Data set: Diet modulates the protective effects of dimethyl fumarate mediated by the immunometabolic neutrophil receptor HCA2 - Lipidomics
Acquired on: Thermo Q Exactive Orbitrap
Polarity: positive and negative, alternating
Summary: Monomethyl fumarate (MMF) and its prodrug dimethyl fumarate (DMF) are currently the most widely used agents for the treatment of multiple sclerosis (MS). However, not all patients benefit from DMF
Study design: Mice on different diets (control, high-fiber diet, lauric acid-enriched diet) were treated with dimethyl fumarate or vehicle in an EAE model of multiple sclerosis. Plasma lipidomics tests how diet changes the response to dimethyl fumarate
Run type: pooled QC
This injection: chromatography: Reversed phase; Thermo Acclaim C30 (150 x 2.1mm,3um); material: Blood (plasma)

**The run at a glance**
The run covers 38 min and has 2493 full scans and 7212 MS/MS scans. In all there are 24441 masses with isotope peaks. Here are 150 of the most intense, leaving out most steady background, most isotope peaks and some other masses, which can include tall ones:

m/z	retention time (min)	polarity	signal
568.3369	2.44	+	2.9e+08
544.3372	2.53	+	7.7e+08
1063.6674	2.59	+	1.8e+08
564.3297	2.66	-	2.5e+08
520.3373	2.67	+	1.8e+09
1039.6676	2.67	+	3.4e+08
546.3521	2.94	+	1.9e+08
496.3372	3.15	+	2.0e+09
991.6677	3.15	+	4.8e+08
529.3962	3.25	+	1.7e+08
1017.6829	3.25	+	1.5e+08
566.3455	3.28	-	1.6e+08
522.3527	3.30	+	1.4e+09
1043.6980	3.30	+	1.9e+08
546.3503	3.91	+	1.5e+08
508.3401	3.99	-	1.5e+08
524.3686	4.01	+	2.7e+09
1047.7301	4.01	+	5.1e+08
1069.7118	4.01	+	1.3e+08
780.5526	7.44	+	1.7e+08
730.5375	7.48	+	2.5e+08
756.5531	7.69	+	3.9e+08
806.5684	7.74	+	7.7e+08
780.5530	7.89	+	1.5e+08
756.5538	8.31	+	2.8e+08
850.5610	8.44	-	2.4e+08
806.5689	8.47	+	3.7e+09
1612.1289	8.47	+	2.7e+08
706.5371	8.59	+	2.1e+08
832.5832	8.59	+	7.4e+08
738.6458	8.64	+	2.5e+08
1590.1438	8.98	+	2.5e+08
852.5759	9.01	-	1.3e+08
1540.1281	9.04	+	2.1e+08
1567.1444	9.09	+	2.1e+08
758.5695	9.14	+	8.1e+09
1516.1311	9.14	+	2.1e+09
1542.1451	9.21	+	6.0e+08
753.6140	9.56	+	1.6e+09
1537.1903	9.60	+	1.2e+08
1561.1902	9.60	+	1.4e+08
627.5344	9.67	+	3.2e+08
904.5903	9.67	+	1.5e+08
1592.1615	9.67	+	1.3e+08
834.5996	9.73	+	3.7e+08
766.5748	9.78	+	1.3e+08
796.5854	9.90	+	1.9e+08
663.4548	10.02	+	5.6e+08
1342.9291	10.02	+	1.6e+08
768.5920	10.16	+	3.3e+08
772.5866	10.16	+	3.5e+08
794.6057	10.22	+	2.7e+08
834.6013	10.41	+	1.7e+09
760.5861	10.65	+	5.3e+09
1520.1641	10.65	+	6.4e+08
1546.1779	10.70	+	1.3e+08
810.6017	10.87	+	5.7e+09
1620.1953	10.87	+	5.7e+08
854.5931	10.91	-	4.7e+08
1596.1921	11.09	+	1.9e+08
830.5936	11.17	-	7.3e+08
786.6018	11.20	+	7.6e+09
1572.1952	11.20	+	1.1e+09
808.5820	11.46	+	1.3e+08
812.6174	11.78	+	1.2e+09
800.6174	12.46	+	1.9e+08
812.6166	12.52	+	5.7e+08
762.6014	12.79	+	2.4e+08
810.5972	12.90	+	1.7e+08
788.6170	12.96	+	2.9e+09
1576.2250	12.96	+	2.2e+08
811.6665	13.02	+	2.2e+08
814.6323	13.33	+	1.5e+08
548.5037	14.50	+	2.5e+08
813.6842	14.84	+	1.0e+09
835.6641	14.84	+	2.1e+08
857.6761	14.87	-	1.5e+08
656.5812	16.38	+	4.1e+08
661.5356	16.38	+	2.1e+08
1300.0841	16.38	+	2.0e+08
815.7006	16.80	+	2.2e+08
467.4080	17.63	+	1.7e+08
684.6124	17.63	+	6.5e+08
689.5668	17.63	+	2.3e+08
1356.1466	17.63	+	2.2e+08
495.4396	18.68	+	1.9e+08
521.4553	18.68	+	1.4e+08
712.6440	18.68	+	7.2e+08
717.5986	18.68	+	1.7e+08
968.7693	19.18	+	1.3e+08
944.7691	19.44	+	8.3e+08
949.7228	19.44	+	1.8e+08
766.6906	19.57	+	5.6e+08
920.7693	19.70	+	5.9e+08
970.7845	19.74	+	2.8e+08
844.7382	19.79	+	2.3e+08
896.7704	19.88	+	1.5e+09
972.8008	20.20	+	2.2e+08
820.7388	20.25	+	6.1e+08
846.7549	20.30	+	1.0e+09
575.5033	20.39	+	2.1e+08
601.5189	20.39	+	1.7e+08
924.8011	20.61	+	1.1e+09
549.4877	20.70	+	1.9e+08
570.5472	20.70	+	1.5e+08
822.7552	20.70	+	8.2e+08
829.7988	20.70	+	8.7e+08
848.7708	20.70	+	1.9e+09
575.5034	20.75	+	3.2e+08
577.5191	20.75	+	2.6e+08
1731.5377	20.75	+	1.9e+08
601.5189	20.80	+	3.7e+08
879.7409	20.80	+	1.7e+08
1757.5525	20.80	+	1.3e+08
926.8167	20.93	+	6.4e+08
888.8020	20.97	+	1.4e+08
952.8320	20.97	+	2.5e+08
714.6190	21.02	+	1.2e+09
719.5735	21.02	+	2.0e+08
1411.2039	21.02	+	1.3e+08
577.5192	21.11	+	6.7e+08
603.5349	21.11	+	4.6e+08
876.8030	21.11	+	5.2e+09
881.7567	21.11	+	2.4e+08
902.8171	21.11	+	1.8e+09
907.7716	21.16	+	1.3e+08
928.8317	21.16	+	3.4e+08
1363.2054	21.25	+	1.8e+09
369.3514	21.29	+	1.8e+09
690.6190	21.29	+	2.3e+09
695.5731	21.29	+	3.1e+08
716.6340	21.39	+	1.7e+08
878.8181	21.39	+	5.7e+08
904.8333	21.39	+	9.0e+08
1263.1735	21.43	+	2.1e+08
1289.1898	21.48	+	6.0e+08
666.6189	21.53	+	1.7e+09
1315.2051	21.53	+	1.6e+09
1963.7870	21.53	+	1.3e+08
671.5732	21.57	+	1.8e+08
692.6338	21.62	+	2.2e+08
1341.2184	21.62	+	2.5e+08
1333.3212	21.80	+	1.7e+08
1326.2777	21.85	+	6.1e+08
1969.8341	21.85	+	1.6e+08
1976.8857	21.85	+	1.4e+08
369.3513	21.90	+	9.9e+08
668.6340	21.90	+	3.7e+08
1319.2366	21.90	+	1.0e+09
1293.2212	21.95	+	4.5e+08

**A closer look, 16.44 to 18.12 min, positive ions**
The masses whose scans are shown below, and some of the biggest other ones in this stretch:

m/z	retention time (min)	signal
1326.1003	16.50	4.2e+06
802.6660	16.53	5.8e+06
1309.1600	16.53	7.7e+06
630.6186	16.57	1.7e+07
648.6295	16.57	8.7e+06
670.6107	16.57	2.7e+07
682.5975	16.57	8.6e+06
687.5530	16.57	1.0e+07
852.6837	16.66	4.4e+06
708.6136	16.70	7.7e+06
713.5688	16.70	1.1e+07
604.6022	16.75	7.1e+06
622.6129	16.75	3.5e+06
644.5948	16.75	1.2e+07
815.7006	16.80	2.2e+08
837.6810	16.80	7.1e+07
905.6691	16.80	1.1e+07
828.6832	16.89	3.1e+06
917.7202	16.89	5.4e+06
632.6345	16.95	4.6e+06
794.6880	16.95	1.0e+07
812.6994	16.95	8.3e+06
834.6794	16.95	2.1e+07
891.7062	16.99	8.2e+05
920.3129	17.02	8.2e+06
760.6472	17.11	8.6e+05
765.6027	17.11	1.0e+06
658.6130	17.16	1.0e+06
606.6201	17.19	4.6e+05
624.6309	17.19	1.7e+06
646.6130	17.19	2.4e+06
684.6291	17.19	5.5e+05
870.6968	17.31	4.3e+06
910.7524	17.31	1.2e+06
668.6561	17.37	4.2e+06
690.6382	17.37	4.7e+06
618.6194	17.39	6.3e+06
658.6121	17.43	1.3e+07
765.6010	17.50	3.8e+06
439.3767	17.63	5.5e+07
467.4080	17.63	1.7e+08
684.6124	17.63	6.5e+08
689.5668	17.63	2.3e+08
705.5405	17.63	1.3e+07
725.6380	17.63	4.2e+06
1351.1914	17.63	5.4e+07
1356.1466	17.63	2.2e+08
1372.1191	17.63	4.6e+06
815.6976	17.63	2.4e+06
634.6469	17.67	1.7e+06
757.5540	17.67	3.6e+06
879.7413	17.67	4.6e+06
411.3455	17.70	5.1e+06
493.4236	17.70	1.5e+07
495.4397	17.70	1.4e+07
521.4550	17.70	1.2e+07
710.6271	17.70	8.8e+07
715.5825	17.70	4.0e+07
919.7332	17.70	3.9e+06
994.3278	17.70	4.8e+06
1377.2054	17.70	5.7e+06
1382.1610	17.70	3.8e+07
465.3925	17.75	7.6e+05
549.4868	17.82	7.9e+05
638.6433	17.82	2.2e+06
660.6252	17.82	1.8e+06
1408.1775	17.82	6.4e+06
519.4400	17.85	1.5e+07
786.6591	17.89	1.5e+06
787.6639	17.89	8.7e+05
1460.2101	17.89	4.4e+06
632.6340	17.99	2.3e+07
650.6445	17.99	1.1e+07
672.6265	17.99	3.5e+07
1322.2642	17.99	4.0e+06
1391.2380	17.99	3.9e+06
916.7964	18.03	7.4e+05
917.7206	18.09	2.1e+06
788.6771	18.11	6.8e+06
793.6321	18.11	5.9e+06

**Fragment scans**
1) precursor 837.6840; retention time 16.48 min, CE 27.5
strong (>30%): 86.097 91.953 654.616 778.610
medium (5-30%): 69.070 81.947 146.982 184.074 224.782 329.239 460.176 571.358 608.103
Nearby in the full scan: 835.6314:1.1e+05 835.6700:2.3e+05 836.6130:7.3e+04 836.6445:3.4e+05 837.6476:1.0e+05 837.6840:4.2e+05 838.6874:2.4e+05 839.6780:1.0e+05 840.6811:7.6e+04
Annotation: Probably SM 42:1;O2, C47H95N2O6P, as [M+Na]+. Estimated probability 0.80.
Peaks: 778.610 C44H86NNaO6P+; 146.982 C2H5NaO4P+; 86.097 C5H12N+; 69.070 C5H9+

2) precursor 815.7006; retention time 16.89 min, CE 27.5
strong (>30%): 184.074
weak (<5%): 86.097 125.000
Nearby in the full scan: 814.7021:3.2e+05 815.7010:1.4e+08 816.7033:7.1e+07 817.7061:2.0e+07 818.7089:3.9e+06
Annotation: This mass peaks at the same time as that of scan 1, and together they fit one molecule, C47H95N2O6P, as [M+Na]+ there and [M+H]+ here. Lipid SM 42:1;O2 (C47H95N2O6P, [M+H]+); chains and positions are not fixed. Estimated probability 0.92.
Peaks: 184.074 C5H15NO4P+

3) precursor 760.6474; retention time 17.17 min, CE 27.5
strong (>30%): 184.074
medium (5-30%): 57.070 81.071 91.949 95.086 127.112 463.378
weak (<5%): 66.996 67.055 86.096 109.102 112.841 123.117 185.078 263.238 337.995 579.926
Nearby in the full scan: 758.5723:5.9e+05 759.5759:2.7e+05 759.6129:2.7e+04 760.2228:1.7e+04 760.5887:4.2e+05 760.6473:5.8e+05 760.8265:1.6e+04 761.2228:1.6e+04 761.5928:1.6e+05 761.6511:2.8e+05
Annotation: By mass alone: 95.086 C7H11+, 81.071 C6H9+, 57.070 C4H9+.

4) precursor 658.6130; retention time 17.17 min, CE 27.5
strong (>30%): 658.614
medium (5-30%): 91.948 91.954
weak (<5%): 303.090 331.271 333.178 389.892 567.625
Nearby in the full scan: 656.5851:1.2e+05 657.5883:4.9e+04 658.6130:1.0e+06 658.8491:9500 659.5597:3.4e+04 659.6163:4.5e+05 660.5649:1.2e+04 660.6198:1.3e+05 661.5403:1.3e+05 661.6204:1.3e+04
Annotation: Ion formula probably C41H81NNaO3+. This ion alone may not settle the call.

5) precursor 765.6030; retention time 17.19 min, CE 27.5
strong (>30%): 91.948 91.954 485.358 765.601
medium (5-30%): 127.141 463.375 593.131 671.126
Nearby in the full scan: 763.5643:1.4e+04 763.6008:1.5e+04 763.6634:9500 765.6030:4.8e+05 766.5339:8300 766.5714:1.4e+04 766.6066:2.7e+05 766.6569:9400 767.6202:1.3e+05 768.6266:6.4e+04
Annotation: Ion formula probably C49H81O6+. This scan alone may not settle the call. Much of the strong signal is not assigned to this ion.

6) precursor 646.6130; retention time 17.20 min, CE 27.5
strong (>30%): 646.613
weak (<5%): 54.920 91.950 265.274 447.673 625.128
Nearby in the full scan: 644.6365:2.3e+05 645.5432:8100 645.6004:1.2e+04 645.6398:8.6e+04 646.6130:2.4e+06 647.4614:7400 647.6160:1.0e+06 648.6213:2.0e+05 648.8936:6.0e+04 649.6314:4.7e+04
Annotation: Ion formula probably C42H80NO3+. This scan alone may not settle the call.

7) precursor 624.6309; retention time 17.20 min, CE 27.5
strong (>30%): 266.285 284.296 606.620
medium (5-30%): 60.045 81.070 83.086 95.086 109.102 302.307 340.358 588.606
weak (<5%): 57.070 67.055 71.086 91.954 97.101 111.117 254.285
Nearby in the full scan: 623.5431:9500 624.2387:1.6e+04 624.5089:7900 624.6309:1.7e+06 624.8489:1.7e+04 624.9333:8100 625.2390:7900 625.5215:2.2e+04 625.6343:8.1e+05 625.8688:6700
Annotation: Lipid Cer 40:0;O2 (C40H81NO3, [M+H]+), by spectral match. Class: ceramide.
Peaks: 606.620 C40H80NO2+; 588.606 C40H78NO+; 340.358 C22H46NO+; 302.307 C18H40NO2+; 284.296 C18H38NO+; 266.285 C18H36N+; 254.285 C17H36N+; 111.117 C8H15+; 109.102 C8H13+; 97.101 C7H13+; 95.086 C7H11+

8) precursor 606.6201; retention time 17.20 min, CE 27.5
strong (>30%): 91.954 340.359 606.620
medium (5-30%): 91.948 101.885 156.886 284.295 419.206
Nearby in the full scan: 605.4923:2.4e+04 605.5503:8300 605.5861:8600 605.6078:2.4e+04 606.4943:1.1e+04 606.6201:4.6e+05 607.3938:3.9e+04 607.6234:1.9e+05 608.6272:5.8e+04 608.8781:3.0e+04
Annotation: Appears at about the same time as scan 7, and the two masses fit one molecule, C40H81NO3, as [M+H]+ there and [M+H-H2O]+ here. So this ion is probably C40H80NO2+.

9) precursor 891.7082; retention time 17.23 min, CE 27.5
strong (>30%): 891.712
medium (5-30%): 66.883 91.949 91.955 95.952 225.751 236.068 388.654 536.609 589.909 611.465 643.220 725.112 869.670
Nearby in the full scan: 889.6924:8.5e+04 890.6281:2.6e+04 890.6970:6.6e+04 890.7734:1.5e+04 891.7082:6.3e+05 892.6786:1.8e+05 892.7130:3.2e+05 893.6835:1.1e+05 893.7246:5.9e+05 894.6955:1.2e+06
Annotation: Ion formula probably C55H96NaO7+. This scan alone may not settle the call.

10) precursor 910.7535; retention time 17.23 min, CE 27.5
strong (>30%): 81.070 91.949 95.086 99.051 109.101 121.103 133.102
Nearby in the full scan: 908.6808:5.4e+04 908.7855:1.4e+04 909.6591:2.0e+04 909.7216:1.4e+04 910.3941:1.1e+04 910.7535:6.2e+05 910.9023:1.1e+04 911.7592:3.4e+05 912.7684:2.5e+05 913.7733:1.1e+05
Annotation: Ion formula probably C54H104NO7S+. Estimated probability 0.61.
Peaks: 133.102 C10H13+; 121.103 C9H13+; 109.101 C8H13+; 95.086 C7H11+; 81.070 C6H9+

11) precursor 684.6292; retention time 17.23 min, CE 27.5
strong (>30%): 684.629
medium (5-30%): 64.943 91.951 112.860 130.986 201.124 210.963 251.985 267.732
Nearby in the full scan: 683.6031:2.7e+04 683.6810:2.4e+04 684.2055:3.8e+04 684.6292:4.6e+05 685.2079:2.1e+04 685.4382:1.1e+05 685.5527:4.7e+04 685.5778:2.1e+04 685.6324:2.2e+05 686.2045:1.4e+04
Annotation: Reads as inorganic or metal-containing ion. Estimated probability 0.65.

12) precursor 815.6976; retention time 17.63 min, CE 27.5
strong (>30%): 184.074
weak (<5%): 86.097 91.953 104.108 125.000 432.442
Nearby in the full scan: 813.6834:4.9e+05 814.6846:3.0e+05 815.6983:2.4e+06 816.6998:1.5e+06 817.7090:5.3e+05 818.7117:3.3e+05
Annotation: SM 42:1;O2, C47H95N2O6P, [M+H]+; sphingomyelin by its class-specific fragments.
Peaks: 184.074 C5H15NO4P+

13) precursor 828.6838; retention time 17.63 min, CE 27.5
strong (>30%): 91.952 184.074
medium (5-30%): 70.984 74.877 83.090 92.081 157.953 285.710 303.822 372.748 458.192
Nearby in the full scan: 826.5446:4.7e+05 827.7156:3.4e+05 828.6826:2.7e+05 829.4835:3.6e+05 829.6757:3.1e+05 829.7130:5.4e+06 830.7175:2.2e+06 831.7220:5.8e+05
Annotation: ether phosphatidylcholine; PC O-40:2; C48H94NO7P; [M+H]+.
Peaks: 184.074 C5H15NO4P+

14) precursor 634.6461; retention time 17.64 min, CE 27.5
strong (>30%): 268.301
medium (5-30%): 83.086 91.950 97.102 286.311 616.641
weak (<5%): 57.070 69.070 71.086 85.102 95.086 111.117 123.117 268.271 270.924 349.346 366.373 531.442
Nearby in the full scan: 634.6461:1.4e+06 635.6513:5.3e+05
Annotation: Ion C42H84NO2+, likely [M+H]+ of C42H83NO2; structure open. Estimated probability 0.93.
Peaks: 616.641 C42H82NO+; 286.311 C18H40NO+; 268.301 C18H38N+; 97.102 C7H13+; 83.086 C6H11+; 71.086 C5H11+; 69.070 C5H9+

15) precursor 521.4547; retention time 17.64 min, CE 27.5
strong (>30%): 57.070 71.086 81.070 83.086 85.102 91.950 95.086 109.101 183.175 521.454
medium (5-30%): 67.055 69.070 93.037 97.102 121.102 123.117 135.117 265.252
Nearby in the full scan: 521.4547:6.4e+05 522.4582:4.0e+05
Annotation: Ion C33H61O4+, likely [M+H-H2O]+ of C33H62O5; structure open. Estimated probability 0.96. Class: Glycerolipids.
Peaks: 521.454 C33H61O4+ precursor; 265.252 C18H33O+; 183.175 C12H23O+; 135.117 C10H15+; 123.117 C9H15+; 121.102 C9H13+; 109.101 C8H13+; 97.102 C7H13+; 95.086 C7H11+; 85.102 C6H13+; 83.086 C6H11+; 81.070 C6H9+; 71.086 C5H11+; 69.070 C5H9+; 67.055 C5H7+; 57.070 C4H9+

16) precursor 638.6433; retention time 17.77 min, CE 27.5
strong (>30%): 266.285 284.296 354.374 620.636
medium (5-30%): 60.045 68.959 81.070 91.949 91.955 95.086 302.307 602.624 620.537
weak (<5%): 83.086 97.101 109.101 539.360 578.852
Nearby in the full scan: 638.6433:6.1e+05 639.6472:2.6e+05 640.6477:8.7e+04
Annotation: Probably Cer 41:0;O2, C41H83NO3, as [M+H]+. Estimated probability 0.80.
Peaks: 620.636 C41H82NO2+; 602.624 C41H80NO+; 354.374 C23H48NO+; 302.307 C18H40NO2+; 284.296 C18H38NO+; 266.285 C18H36N+; 109.101 C8H13+; 97.101 C7H13+; 95.086 C7H11+; 83.086 C6H11+; 81.070 C6H9+; 60.045 C2H6NO+

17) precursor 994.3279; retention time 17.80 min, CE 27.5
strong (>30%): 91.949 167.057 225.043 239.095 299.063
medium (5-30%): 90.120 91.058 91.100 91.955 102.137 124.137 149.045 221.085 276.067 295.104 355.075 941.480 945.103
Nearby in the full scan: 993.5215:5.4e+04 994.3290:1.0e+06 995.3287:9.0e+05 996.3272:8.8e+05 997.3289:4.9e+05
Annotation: Reads as siloxane background ion. Estimated probability 0.95.

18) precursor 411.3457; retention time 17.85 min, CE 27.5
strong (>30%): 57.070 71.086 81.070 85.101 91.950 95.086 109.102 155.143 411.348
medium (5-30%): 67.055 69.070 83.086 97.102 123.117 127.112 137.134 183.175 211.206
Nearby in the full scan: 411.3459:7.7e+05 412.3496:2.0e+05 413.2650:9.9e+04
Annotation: Ion formula probably C25H47O4+.
Peaks: 411.348 C25H47O4+ precursor; 211.206 C14H27O+; 183.175 C12H23O+; 155.143 C10H19O+; 137.134 C10H17+; 127.112 C8H15O+; 123.117 C9H15+; 109.102 C8H13+; 97.102 C7H13+; 95.086 C7H11+; 85.101 C6H13+; 83.086 C6H11+; 81.070 C6H9+; 71.086 C5H11+; 69.070 C5H9+; 67.055 C5H7+; 57.070 C4H9+

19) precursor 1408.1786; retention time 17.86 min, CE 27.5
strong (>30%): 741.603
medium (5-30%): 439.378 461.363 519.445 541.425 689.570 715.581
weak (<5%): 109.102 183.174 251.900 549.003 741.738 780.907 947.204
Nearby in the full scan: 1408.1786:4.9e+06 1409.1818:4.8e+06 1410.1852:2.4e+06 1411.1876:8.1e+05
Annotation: Ion formula probably C86H160NaO12+. This ion alone may not settle the call. Much of the strong signal is not assigned to this ion.

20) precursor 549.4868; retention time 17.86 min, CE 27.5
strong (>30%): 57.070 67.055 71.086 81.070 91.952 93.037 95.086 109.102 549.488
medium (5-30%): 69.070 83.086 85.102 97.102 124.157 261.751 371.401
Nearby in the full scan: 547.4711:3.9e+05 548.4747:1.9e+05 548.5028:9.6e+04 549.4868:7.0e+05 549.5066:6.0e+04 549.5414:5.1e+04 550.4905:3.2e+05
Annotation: Ion formula C35H65O4+; adduct and structure open. Estimated probability 0.98. Class: Glycerolipids. This scan alone may not settle the call.
Peaks: 549.488 C35H65O4+ precursor; 109.102 C8H13+; 97.102 C7H13+; 95.086 C7H11+; 85.102 C6H13+; 83.086 C6H11+; 81.070 C6H9+; 71.086 C5H11+; 69.070 C5H9+; 67.055 C5H7+; 57.070 C4H9+

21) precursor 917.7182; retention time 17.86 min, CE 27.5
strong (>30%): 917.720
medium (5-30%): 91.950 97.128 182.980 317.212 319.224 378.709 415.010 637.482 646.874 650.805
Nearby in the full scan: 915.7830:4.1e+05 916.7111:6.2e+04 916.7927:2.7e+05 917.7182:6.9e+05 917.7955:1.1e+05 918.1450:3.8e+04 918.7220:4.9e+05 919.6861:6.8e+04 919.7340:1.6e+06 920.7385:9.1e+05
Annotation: Ion formula C57H98NaO7+; adduct and structure open. This scan alone may not settle the call.

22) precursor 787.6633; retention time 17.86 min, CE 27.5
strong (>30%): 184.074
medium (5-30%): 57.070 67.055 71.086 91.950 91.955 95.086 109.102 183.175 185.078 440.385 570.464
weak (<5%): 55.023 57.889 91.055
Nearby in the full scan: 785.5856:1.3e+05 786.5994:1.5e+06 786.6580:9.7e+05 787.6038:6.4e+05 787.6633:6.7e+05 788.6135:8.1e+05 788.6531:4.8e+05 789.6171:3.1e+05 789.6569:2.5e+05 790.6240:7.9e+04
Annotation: By mass alone: 109.102 C8H13+, 95.086 C7H11+, 71.086 C5H11+, 67.055 C5H7+, 57.070 C4H9+.

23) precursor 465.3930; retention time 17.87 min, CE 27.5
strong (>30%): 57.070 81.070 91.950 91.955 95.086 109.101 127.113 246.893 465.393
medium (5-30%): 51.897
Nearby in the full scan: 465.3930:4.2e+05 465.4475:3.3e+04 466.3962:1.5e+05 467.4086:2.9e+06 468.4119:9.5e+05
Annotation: Ion C29H53O4+, likely [M+H-H2O]+ of C29H54O5; structure open. Estimated probability 0.89. Class: Glycerolipids. This scan alone may not settle the call.
Peaks: 465.393 C29H53O4+ precursor; 127.113 C8H15O+; 109.101 C8H13+; 95.086 C7H11+; 81.070 C6H9+; 57.070 C4H9+

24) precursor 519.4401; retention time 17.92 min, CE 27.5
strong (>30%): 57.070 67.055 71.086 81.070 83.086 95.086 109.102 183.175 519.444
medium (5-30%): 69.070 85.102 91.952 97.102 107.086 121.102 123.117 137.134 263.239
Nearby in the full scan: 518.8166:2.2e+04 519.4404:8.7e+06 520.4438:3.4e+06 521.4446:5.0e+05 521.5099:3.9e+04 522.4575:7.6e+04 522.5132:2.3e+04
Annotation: Ion formula probably C33H59O4+.
Peaks: 519.444 C33H59O4+ precursor; 263.239 C18H31O+; 183.175 C12H23O+; 137.134 C10H17+; 123.117 C9H15+; 121.102 C9H13+; 109.102 C8H13+; 107.086 C8H11+; 97.102 C7H13+; 95.086 C7H11+; 85.102 C6H13+; 83.086 C6H11+; 81.070 C6H9+; 71.086 C5H11+; 69.070 C5H9+; 67.055 C5H7+; 57.070 C4H9+

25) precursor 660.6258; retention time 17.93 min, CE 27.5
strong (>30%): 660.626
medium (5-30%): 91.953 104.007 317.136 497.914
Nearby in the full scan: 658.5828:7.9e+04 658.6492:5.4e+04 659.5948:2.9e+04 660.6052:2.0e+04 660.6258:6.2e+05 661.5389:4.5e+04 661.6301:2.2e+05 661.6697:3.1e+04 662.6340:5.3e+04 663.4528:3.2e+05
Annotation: Comes out with scan 16, and the two masses fit one molecule, C41H83NO3, as [M+H]+ there and [M+Na]+ here. That would make the ion C41H83NNaO3+.

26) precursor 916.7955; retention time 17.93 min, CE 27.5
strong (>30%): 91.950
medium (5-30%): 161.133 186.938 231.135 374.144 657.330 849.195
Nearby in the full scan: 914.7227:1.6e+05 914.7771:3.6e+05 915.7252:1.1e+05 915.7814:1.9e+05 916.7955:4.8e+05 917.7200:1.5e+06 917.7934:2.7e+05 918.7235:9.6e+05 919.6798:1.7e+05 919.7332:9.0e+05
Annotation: Ion formula probably C57H106NO7+. This ion alone may not settle the call. Much of the strong signal is not assigned to this ion.

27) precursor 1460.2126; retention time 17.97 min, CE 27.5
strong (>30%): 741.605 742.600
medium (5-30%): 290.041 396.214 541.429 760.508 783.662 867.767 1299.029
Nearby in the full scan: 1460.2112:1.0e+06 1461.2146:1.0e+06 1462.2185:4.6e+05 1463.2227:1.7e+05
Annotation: Ion formula C90H164NaO12+; adduct and structure open. This ion alone may not settle the call. Much of the strong signal is not assigned to this ion.

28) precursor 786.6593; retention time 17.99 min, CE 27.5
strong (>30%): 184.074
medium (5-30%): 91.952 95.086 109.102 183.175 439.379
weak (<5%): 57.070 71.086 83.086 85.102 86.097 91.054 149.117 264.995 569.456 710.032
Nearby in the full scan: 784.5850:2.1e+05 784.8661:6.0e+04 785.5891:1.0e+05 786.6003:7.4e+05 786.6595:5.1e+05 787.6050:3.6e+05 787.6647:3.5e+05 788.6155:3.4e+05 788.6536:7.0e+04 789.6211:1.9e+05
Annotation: By mass alone: 109.102 C8H13+, 95.086 C7H11+. The spectrum may be mixed.

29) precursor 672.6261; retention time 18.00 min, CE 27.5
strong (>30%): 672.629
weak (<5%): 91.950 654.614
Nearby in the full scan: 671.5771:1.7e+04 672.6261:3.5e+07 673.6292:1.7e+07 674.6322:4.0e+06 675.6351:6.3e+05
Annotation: Ion formula probably C42H83NNaO3+. This ion alone may not settle the call.

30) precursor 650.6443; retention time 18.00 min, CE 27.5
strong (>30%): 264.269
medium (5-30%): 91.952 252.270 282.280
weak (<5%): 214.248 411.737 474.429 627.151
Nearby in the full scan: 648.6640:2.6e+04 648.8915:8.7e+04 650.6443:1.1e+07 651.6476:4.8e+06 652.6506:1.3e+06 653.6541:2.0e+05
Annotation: Comes out with scan 29, and the two masses fit one molecule, C42H83NO3, as [M+Na]+ there and [M+H]+ here. ceramide; Cer 18:1;O2/24:0; C42H83NO3; [M+H]+.
Peaks: 282.280 C18H36NO+; 264.269 C18H34N+; 252.270 C17H34N+

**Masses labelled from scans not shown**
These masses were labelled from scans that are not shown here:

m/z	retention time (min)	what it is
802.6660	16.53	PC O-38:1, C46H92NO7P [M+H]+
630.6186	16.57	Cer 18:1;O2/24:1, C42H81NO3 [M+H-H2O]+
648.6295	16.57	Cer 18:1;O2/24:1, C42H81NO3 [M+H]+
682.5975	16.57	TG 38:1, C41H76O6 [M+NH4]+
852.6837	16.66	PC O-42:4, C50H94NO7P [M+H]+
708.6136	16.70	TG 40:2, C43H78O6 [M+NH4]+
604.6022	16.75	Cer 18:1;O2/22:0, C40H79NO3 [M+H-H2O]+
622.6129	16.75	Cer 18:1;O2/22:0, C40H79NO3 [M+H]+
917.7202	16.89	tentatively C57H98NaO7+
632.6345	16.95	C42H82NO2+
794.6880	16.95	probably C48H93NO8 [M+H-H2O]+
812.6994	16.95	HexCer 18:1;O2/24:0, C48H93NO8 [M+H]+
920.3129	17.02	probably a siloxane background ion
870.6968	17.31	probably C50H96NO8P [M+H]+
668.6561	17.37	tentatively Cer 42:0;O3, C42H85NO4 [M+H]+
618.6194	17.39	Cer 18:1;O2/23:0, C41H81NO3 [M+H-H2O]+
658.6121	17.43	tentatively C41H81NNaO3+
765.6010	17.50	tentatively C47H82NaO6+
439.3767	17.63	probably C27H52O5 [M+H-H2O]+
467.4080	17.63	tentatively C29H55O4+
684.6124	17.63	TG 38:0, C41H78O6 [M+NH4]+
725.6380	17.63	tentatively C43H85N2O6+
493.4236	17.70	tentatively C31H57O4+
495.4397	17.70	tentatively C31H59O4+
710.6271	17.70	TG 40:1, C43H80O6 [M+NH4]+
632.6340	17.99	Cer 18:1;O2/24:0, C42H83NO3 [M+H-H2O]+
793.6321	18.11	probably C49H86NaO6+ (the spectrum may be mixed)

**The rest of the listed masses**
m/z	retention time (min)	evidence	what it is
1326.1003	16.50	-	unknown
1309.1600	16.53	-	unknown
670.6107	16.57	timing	probably [M+Na]+ of the molecule that gives 648.6295 (Cer 18:1;O2/24:1)
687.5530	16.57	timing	probably [M+Na]+ of the molecule that gives 682.5975 (TG 38:1)
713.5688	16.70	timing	probably [M+Na]+ of the molecule that gives 708.6136 (TG 40:2)
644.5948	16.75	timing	probably [M+Na]+ of the molecule that gives 622.6129 (Cer 18:1;O2/22:0)
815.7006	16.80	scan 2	SM 42:1;O2, C47H95N2O6P [M+H]+
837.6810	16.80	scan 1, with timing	probably [M+Na]+ of the molecule that gives 815.7006 (SM 42:1;O2)
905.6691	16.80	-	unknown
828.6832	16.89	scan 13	PC O-40:2, C48H94NO7P [M+H]+
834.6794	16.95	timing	probably [M+Na]+ of the molecule that gives 812.6994 (HexCer 18:1;O2/24:0)
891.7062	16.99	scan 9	tentatively C55H96NaO7+
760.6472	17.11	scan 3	unknown
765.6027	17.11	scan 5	tentatively C49H81O6+ (the spectrum may be mixed)
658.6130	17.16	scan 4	tentatively C41H81NNaO3+
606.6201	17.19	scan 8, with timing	probably [M+H-H2O]+ of the molecule that gives 624.6309 (putatively Cer 40:0;O2)
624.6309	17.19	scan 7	putatively Cer 40:0;O2, C40H81NO3 [M+H]+
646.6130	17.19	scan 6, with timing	tentatively C42H80NO3+, though it may just be [M+Na]+ of the molecule that gives 624.6309 (putatively Cer 40:0;O2)
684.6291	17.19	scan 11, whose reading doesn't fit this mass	unknown
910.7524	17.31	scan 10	tentatively C54H104NO7S+
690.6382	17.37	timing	probably [M+Na]+ of the molecule that gives 668.6561 (tentatively Cer 42:0;O3)
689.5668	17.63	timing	probably [M+Na]+ of the molecule that gives 684.6124 (TG 38:0)
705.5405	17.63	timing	probably [M+K]+ of the molecule that gives 684.6124 (TG 38:0)
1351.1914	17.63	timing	probably [2M+NH4]+ of the molecule that gives 684.6124 (TG 38:0)
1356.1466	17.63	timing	probably [2M+Na]+ of the molecule that gives 684.6124 (TG 38:0)
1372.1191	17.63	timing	probably [2M+K]+ of the molecule that gives 684.6124 (TG 38:0)
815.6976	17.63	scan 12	SM 42:1;O2, C47H95N2O6P [M+H]+
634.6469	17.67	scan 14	probably C42H83NO2 [M+H]+
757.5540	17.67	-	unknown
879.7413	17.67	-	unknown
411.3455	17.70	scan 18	tentatively C25H47O4+
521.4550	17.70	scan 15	probably C33H62O5 [M+H-H2O]+
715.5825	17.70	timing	probably [M+Na]+ of the molecule that gives 710.6271 (TG 40:1)
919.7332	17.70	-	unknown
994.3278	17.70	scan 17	probably a siloxane background ion
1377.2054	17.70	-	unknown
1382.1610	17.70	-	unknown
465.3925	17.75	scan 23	probably C29H54O5 [M+H-H2O]+
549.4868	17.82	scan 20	probably C35H65O4+
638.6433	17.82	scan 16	likely Cer 41:0;O2, C41H83NO3 [M+H]+
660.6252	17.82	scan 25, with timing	probably [M+Na]+ of the molecule that gives 638.6433 (likely Cer 41:0;O2)
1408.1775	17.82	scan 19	tentatively C86H160NaO12+ (the spectrum may be mixed)
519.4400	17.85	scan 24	tentatively C33H59O4+
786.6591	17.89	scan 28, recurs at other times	unknown (perhaps background, or a peak's tail)
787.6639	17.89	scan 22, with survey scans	probably an isotope peak of 786.6591
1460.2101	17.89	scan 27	probably C90H164NaO12+ (the spectrum may be mixed)
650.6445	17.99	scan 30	Cer 18:1;O2/24:0, C42H83NO3 [M+H]+
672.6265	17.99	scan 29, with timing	probably [M+Na]+ of the molecule that gives 650.6445 (Cer 18:1;O2/24:0)
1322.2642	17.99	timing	probably [2M+Na]+ of the molecule that gives 650.6445 (Cer 18:1;O2/24:0)
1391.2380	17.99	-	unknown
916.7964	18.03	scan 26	tentatively C57H106NO7+ (the spectrum may be mixed)
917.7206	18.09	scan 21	probably C57H98NaO7+
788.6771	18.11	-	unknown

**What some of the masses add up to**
- At 16.57 min, 2 masses probably come from one molecule, Cer 18:1;O2/24:1 (C42H81NO3): 648.6295 [M+H]+ and 670.6107 [M+Na]+.
- At 16.57 min, 2 masses probably come from one molecule, TG 38:1 (C41H76O6): 682.5975 [M+NH4]+ and 687.5530 [M+Na]+.
- At 16.70 min, 2 masses probably come from one molecule, TG 40:2 (C43H78O6): 708.6136 [M+NH4]+ and 713.5688 [M+Na]+.
- At 16.75 min, 2 masses probably come from one molecule, Cer 18:1;O2/22:0 (C40H79NO3): 622.6129 [M+H]+ and 644.5948 [M+Na]+.
- At 16.80 min, 2 masses probably come from one molecule, SM 42:1;O2 (C47H95N2O6P): 815.7006 [M+H]+ and 837.6810 [M+Na]+.
- At 16.95 min, 2 masses probably come from one molecule, HexCer 18:1;O2/24:0 (C48H93NO8): 812.6994 [M+H]+ and 834.6794 [M+Na]+.
- At 17.19 min, 2 masses probably come from one molecule, putatively Cer 40:0;O2 (C40H81NO3): 624.6309 [M+H]+ and 606.6201 [M+H-H2O]+.
- At 17.37 min, 2 masses probably come from one molecule, tentatively Cer 42:0;O3 (C42H85NO4): 668.6561 [M+H]+ and 690.6382 [M+Na]+.
- At 17.63 min, 6 masses probably come from one molecule, TG 38:0 (C41H78O6): 684.6124 [M+NH4]+, 689.5668 [M+Na]+, 705.5405 [M+K]+, 1356.1466 [2M+Na]+, 1351.1914 [2M+NH4]+ and 1372.1191 [2M+K]+.
- At 17.70 min, 2 masses probably come from one molecule, TG 40:1 (C43H80O6): 710.6271 [M+NH4]+ and 715.5825 [M+Na]+.
- At 17.82 min, 2 masses probably come from one molecule, likely Cer 41:0;O2 (C41H83NO3): 638.6433 [M+H]+ and 660.6252 [M+Na]+.
- At 17.99 min, 3 masses probably come from one molecule, Cer 18:1;O2/24:0 (C42H83NO3): 650.6445 [M+H]+, 672.6265 [M+Na]+ and 1322.2642 [2M+Na]+.